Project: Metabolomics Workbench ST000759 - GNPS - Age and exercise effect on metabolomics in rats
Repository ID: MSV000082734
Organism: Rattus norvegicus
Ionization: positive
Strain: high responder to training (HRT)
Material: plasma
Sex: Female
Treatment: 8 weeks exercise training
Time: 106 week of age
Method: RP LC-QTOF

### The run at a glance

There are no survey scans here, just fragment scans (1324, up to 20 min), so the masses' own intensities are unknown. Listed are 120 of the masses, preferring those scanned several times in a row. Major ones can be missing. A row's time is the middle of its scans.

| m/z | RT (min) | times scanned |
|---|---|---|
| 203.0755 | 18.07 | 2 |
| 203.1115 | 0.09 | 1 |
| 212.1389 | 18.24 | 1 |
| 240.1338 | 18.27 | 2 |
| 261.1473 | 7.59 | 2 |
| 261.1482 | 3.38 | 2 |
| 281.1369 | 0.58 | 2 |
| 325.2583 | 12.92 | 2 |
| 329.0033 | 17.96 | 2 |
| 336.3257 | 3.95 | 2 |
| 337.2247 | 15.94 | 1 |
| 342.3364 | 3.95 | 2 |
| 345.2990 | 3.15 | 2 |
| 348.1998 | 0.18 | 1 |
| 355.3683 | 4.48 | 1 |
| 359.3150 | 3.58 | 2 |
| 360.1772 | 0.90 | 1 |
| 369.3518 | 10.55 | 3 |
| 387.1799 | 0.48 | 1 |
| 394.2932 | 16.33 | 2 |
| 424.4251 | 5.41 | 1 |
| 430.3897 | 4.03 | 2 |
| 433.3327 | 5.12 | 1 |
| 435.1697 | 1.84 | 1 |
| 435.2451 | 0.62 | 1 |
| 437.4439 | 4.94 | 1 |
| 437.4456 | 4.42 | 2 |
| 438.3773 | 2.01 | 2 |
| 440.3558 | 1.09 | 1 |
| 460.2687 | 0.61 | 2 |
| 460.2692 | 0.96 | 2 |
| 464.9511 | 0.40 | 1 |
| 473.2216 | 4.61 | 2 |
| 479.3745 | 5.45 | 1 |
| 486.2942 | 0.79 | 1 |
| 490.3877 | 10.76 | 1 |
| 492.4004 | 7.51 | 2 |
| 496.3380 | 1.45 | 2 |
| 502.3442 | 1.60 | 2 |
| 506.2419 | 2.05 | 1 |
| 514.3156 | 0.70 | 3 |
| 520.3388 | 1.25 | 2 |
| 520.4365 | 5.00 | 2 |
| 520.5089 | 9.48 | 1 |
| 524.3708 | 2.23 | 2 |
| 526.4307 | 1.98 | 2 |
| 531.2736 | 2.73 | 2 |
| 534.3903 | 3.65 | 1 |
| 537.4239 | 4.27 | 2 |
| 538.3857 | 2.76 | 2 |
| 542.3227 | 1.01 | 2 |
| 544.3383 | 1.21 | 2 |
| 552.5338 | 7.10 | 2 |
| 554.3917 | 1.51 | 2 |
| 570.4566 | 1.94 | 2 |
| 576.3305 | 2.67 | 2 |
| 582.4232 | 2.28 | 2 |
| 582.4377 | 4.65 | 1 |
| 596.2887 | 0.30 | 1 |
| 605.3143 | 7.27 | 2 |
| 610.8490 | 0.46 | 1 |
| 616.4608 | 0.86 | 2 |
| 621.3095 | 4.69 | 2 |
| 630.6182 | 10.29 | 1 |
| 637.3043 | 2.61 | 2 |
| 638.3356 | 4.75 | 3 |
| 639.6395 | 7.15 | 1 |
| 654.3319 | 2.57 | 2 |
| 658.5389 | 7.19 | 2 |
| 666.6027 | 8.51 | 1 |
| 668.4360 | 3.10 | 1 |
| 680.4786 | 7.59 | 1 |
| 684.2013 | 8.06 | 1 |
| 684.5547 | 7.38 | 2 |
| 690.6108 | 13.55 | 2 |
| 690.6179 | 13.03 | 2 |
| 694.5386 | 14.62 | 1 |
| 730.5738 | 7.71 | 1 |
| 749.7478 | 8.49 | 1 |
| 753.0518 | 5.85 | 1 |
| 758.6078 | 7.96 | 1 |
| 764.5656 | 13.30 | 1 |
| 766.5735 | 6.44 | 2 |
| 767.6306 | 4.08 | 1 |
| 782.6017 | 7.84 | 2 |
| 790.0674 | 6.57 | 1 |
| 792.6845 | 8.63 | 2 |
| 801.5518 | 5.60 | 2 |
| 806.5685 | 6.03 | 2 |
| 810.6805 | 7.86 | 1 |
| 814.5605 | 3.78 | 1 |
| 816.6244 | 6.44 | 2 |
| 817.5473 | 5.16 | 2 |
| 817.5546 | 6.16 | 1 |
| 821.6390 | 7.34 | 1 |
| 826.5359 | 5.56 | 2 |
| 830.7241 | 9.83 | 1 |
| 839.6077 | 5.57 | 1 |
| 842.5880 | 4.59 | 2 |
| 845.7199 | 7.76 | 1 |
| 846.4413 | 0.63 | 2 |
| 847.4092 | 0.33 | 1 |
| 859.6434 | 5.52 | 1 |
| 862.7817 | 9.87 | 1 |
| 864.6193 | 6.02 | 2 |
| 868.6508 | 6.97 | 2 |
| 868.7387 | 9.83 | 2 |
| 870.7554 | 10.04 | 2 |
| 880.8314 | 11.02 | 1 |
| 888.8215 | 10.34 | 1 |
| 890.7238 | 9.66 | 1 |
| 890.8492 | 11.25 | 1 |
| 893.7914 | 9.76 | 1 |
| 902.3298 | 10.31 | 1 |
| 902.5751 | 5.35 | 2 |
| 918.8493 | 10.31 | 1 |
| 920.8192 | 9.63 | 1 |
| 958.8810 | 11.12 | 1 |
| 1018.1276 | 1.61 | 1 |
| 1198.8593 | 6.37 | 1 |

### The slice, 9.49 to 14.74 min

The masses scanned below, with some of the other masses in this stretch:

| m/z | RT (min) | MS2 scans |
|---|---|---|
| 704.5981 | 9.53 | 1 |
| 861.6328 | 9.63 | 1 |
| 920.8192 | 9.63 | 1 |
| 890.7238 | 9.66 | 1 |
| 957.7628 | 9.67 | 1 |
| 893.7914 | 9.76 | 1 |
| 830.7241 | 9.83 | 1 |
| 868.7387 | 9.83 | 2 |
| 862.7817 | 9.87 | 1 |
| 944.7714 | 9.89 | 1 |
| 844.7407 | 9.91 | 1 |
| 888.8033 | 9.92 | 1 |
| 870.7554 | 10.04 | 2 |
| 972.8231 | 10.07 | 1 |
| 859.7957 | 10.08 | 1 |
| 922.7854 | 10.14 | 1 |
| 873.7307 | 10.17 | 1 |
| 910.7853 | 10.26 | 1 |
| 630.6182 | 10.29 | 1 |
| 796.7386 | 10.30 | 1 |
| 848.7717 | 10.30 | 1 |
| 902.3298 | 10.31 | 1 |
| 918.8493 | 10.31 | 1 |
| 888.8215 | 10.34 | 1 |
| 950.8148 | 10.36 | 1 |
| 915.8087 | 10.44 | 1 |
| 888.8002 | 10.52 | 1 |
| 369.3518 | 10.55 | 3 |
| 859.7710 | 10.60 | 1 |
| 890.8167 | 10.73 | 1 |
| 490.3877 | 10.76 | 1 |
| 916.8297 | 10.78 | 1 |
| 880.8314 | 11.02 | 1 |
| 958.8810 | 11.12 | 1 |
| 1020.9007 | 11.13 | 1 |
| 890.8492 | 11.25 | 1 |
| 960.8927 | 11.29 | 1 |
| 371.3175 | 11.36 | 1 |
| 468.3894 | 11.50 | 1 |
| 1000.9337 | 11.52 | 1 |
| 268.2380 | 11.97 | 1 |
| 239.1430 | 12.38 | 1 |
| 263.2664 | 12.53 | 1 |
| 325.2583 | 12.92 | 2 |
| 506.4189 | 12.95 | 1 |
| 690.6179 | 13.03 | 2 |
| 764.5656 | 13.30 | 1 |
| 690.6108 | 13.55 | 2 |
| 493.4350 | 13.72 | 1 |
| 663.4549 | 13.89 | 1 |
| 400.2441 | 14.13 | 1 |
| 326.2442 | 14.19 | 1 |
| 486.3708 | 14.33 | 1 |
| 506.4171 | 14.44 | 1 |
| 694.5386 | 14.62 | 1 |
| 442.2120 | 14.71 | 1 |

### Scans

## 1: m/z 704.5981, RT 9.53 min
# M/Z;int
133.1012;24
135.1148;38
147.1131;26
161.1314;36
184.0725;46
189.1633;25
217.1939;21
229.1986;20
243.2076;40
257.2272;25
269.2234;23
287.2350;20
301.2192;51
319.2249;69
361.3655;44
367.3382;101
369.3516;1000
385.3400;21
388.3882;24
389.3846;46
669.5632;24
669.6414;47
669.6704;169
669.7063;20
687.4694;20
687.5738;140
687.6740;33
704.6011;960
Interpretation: Probably CE 20:5;O, C47H74O3, as [M+NH4]+. (p = 0.82).
Annotated peaks: m/z 319.2249 C20H31O3+; m/z 367.3382 C27H43+; m/z 369.3516 C27H45+; m/z 687.5738 C47H75O3+ loss of NH3; m/z 704.6011 precursor

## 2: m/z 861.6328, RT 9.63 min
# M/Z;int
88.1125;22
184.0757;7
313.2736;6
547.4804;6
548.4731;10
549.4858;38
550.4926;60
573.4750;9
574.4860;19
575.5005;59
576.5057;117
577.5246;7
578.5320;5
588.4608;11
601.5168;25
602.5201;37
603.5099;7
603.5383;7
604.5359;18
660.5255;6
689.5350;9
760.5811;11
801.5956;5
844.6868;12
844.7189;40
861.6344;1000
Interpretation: Ion formula probably C53H90KO6+.
Annotated peaks: m/z 313.2736 C19H37O3+; m/z 549.4858 C35H65O4+; m/z 574.4860 C39H67K+•; m/z 575.5005 C37H67O4+; m/z 576.5057 C39H69K+•; m/z 601.5168 C39H69O4+; m/z 602.5201 C41H71K+•; m/z 603.5383 C39H71O4+; m/z 604.5359 C41H73K+•; m/z 861.6344 precursor

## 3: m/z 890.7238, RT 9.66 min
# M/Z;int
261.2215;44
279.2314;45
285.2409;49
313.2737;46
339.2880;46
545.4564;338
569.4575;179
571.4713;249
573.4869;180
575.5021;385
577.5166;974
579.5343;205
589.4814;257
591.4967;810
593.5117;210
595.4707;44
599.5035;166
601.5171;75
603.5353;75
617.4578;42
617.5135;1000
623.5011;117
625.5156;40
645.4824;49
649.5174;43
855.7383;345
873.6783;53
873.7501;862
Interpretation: [M+NH4]+ of TG 54:9, C57H92O6 (rule-based lipid annotation).
Annotated peaks: m/z 261.2215 C18H29O+; m/z 279.2314 C18H31O2+; m/z 285.2409 C17H33O3+; m/z 313.2737 C19H37O3+; m/z 339.2880 C21H39O3+; m/z 545.4564 C35H61O4+; m/z 569.4575 C37H61O4+; m/z 571.4713 C37H63O4+; m/z 573.4869 C37H65O4+; m/z 575.5021 C37H67O4+; m/z 577.5166 C37H69O4+; m/z 579.5343 C37H71O4+; m/z 589.4814 C37H65O5+; m/z 591.4967 C37H67O5+; m/z 593.5117 C37H69O5+; m/z 595.4707 C39H63O4+; m/z 599.5035 C39H67O4+; m/z 601.5171 C39H69O4+; m/z 603.5353 C39H71O4+; m/z 617.4578 C41H61O4+; m/z 617.5135 C39H69O5+; m/z 623.5011 C41H67O4+; m/z 625.5156 C41H69O4+; m/z 649.5174 C43H69O4+

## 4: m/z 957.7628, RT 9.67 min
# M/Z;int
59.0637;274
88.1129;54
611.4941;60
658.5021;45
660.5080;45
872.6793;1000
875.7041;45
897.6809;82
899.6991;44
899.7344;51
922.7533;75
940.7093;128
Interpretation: Ion formula probably C61H101N2O6+. Another ion of the same compound would help confirm this. (p = 0.76).
Annotated peaks: m/z 88.1129 C5H14N+; m/z 611.4941 C42H63N2O+; m/z 658.5021 C40H68NO6+; m/z 872.6793 C56H90NO6+ loss of C5H11N; m/z 875.7041 C59H91N2O3+

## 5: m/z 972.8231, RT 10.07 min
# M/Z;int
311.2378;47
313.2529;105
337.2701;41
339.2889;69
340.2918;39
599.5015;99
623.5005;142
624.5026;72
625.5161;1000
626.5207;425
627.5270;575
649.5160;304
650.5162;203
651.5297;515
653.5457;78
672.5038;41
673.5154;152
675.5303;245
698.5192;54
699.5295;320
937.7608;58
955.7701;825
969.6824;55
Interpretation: Ion formula probably C58H111NNaO8+. Another ion of the same compound would help confirm this.

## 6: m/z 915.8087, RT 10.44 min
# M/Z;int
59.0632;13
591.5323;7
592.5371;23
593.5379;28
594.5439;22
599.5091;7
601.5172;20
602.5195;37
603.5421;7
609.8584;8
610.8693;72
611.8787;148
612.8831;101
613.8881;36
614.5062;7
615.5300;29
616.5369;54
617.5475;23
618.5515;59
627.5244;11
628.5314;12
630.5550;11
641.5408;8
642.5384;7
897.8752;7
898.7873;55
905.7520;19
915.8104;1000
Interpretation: Ion formula probably C57H107N2O6+. Another ion of the same compound would help confirm this.

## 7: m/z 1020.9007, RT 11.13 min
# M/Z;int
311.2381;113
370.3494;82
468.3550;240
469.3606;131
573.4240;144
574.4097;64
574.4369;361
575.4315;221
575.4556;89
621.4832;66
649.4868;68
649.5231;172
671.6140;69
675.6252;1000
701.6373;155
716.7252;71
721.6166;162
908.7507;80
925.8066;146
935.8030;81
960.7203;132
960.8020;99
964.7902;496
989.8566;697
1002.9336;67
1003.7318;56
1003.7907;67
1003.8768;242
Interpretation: Losses from the precursor: NH3 to 1003.8768, CH5N to 989.8566.

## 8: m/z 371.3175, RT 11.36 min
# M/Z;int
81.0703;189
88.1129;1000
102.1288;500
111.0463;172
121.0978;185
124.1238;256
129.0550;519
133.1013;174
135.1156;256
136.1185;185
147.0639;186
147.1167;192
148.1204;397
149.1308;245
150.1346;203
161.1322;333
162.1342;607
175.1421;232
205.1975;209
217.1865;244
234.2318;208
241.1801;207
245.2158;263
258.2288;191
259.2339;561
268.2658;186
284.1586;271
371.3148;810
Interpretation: By mass alone: 161.1322 C12H17+, 147.1167 C11H15+, 133.1013 C10H13+, 129.0550 C6H9O3+, 88.1129 C5H14N+, 81.0703 C6H9+.

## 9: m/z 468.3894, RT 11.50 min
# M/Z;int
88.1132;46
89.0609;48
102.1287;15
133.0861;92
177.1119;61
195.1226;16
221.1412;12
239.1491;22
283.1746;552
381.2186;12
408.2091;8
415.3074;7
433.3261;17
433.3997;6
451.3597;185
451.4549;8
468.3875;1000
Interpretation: Tentatively Hexaethylene glycol monododecyl ether, CCCCCCCCCCCCOCCOCCOCCOCCOCCOCCO or a related isomer (C24H50O7, [M+NH4]+). (p = 0.51). Class: Organooxygen compounds.
Annotated peaks: m/z 239.1491 C10H23O6+; m/z 283.1746 C12H27O7+ loss of C12H27N; m/z 468.3875 precursor
Ranked candidates for C24H50O7 [M+NH4]+: 27% Hexaethylene glycol monododecyl ether, CCCCCCCCCCCCOCCOCCOCCOCCOCCOCCO; 4% CCCCCCCCCCC(C)OCCOCCOCCOCCOCCOCCO (in silico); 3% CCCCCCCC(CCCC)OCCOCCOCCOCCOCCOCCO; 66% other

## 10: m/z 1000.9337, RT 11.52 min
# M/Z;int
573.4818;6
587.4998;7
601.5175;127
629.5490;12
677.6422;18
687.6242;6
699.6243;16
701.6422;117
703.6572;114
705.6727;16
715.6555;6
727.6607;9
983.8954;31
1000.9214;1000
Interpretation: Ion formula probably C64H122NO6+.
Annotated peaks: m/z 587.4998 C38H67O4+; m/z 601.5175 C39H69O4+; m/z 629.5490 C41H73O4+; m/z 677.6422 C44H85O4+; m/z 687.6242 C45H83O4+; m/z 699.6243 C46H83O4+; m/z 701.6422 C46H85O4+; m/z 703.6572 C46H87O4+; m/z 705.6727 C46H89O4+; m/z 715.6555 C47H87O4+; m/z 727.6607 C48H87O4+; m/z 983.8954 C64H119O6+ loss of NH3; m/z 1000.9214 precursor

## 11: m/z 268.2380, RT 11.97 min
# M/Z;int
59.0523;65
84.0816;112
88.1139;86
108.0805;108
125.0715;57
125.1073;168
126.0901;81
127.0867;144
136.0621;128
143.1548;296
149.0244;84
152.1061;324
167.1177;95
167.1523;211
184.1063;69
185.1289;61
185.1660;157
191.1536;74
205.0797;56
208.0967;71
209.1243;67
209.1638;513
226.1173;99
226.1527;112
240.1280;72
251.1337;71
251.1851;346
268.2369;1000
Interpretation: Losses from the precursor: C3H9N to 209.1638. By mass alone: 143.1548 C8H19N2+, 125.1073 C7H13N2+, 125.0715 C6H9N2O+, 108.0805 C7H10N+, 84.0816 C5H10N+.

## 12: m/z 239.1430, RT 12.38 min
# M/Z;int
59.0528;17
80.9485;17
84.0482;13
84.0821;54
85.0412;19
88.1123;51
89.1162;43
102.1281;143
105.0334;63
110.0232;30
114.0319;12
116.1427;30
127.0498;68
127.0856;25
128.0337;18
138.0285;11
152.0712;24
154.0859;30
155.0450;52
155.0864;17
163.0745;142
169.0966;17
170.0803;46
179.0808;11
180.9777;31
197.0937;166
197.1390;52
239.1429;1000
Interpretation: By mass alone: 155.0864 C12H11+, 116.1427 C7H18N+, 102.1281 C6H16N+, 88.1123 C5H14N+.

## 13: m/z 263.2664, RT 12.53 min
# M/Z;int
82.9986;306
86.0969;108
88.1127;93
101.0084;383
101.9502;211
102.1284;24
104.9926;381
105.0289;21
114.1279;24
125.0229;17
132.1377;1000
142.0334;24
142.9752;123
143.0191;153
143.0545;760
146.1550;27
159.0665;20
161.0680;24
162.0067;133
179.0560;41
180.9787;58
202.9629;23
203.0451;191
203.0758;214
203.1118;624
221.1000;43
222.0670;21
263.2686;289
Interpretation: Possibly a dimer of the ion at 132.1377.

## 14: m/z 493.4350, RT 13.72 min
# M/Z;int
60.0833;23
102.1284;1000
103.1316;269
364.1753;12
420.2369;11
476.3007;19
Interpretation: By mass alone: 102.1284 C6H16N+. Ranked ion formulas (unconfirmed): C30H57N2O3+, score 0.21.

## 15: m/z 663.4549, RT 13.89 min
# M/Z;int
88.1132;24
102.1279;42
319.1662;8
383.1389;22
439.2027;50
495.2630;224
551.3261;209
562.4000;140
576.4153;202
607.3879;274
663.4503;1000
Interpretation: [M+H]+ of C42H63O4P; probably Tris(2,4-di-tert-butylphenyl)phosphate, CC(C)(C)c1ccc(OP(=O)(Oc2ccc(C(C)(C)C)cc2C(C)(C)C)Oc2ccc(C(C)(C)C)cc2C(C)(C)C)c(C(C)(C)C)c1 or a near isomer. (p = 0.72). Class: Organic phosphoric acids and derivatives.
Annotated peaks: m/z 383.1389 C22H24O4P+; m/z 439.2027 C26H32O4P+; m/z 495.2630 C30H40O4P+ loss of C12H24; m/z 551.3261 C34H48O4P+ loss of C8H16; m/z 607.3879 C38H56O4P+ loss of C4H8; m/z 663.4503 precursor
Ranked candidates for C42H63O4P [M+H]+: 19% Tris(2,4-di-tert-butylphenyl)phosphate, CC(C)(C)c1ccc(OP(=O)(Oc2ccc(C(C)(C)C)cc2C(C)(C)C)Oc2ccc(C(C)(C)C)cc2C(C)(C)C)c(C(C)(C)C)c1; 8% tris(3,5-ditert-butylphenyl) phosphate, CC(C)(C)c1cc(OP(=O)(Oc2cc(C(C)(C)C)cc(C(C)(C)C)c2)Oc2cc(C(C)(C)C)cc(C(C)(C)C)c2)cc(C(C)(C)C)c1; 6% tris(2,5-ditert-butylphenyl) phosphate, CC(C)(C)c1ccc(C(C)(C)C)c(OP(=O)(Oc2cc(C(C)(C)C)ccc2C(C)(C)C)Oc2cc(C(C)(C)C)ccc2C(C)(C)C)c1; 5% tris(3,4-ditert-butylphenyl) phosphate, CC(C)(C)c1ccc(OP(=O)(Oc2ccc(C(C)(C)C)c(C(C)(C)C)c2)Oc2ccc(C(C)(C)C)c(C(C)(C)C)c2)cc1C(C)(C)C; 4% tris(2,3-ditert-butylphenyl) phosphate, CC(C)(C)c1cccc(OP(=O)(Oc2cccc(C(C)(C)C)c2C(C)(C)C)Oc2cccc(C(C)(C)C)c2C(C)(C)C)c1C(C)(C)C; 58% other

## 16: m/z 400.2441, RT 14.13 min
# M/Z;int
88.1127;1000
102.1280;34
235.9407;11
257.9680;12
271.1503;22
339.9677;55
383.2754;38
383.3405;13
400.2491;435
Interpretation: By mass alone: 88.1127 C5H14N+. Ranked ion formulas (unconfirmed): C19H34N3O6+, score 0.10.

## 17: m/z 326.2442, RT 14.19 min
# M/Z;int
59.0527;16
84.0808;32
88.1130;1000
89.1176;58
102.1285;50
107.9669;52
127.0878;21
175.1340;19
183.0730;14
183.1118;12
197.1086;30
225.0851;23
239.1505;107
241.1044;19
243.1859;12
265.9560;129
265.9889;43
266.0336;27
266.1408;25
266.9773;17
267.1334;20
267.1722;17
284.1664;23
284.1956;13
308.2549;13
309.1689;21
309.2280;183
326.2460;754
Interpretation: By mass alone: 102.1285 C6H16N+, 88.1130 C5H14N+. Ranked ion formulas (unconfirmed): C17H32N3O3+, score 0.11; C15H37NO4P+, score 0.10.

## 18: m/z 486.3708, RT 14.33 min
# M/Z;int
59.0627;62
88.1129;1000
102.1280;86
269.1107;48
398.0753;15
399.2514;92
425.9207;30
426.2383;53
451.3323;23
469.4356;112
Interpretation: Ranked ion formulas (unconfirmed): C27H53NO4P+, score 0.66. If right, neutral C27H52NO4P, [M+H]+. Assuming C27H53NO4P+: assigned ions: 102.1280 C6H16N+, 88.1129 C5H14N+.

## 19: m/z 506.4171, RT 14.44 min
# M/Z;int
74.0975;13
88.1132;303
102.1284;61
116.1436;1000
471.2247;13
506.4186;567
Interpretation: By mass alone: 116.1436 C7H18N+, 102.1284 C6H16N+.

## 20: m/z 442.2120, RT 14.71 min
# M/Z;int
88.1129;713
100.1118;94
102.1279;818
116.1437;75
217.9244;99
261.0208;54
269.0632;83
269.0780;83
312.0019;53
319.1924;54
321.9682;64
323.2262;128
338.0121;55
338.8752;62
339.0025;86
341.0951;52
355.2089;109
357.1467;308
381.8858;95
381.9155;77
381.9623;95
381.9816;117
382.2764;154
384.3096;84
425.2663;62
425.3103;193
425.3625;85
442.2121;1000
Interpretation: By mass alone: 116.1437 C7H18N+, 102.1279 C6H16N+, 100.1118 C6H14N+, 88.1129 C5H14N+.

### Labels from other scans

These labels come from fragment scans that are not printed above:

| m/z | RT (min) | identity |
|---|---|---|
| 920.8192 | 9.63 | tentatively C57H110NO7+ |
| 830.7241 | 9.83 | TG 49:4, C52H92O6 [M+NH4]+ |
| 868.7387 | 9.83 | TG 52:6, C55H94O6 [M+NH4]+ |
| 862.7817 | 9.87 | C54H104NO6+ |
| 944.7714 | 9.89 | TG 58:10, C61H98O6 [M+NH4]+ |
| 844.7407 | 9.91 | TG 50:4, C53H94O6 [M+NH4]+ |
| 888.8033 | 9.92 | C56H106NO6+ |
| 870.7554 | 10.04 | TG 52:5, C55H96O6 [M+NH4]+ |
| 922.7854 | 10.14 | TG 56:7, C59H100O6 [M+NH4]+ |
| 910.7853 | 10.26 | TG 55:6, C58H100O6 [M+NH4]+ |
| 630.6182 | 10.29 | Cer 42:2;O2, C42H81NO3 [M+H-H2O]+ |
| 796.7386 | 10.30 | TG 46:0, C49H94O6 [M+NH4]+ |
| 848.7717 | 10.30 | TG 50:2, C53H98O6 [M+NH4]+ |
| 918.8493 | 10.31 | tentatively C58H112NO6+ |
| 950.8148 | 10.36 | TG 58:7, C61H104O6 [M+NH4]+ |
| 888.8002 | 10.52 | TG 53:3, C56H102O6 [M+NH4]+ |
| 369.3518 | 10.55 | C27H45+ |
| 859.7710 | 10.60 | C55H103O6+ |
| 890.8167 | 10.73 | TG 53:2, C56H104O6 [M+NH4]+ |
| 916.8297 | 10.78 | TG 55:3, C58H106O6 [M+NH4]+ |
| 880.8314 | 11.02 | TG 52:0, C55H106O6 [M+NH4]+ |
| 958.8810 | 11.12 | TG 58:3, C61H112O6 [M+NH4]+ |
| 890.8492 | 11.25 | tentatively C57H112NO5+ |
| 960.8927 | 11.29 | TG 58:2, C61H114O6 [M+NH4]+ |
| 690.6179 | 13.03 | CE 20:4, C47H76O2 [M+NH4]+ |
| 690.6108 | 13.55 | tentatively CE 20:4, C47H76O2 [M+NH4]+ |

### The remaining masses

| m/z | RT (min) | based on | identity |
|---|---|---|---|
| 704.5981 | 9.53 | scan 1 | likely CE 20:5;O, C47H74O3 [M+NH4]+ |
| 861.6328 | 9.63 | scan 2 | tentatively C53H90KO6+ |
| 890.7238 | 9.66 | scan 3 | TG 54:9, C57H92O6 [M+NH4]+ |
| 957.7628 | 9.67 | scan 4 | tentatively C61H101N2O6+ |
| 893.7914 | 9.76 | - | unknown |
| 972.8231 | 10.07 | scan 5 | tentatively C58H111NNaO8+ |
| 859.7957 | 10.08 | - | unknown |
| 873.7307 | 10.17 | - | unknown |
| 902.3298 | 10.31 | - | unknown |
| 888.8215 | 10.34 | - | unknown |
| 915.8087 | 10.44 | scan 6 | tentatively C57H107N2O6+ |
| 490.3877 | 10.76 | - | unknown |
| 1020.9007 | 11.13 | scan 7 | unknown |
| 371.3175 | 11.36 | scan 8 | unknown |
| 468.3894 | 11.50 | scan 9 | tentatively Hexaethylene glycol monododecyl ether or an isomer, C24H50O7 [M+NH4]+, usually a lab contaminant |
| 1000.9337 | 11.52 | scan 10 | tentatively C64H122NO6+ |
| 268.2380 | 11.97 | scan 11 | unknown |
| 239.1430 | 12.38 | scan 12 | unknown |
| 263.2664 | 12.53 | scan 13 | unknown |
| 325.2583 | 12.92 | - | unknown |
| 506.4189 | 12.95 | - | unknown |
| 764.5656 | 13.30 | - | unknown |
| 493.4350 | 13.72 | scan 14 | unknown |
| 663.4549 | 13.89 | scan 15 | likely Tris(2,4-di-tert-butylphenyl)phosphate or an isomer, C42H63O4P [M+H]+, usually a lab contaminant |
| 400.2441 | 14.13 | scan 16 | unknown |
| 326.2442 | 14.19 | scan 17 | unknown |
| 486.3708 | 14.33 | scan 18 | unknown |
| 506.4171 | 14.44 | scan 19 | unknown |
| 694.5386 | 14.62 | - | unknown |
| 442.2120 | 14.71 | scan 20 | unknown |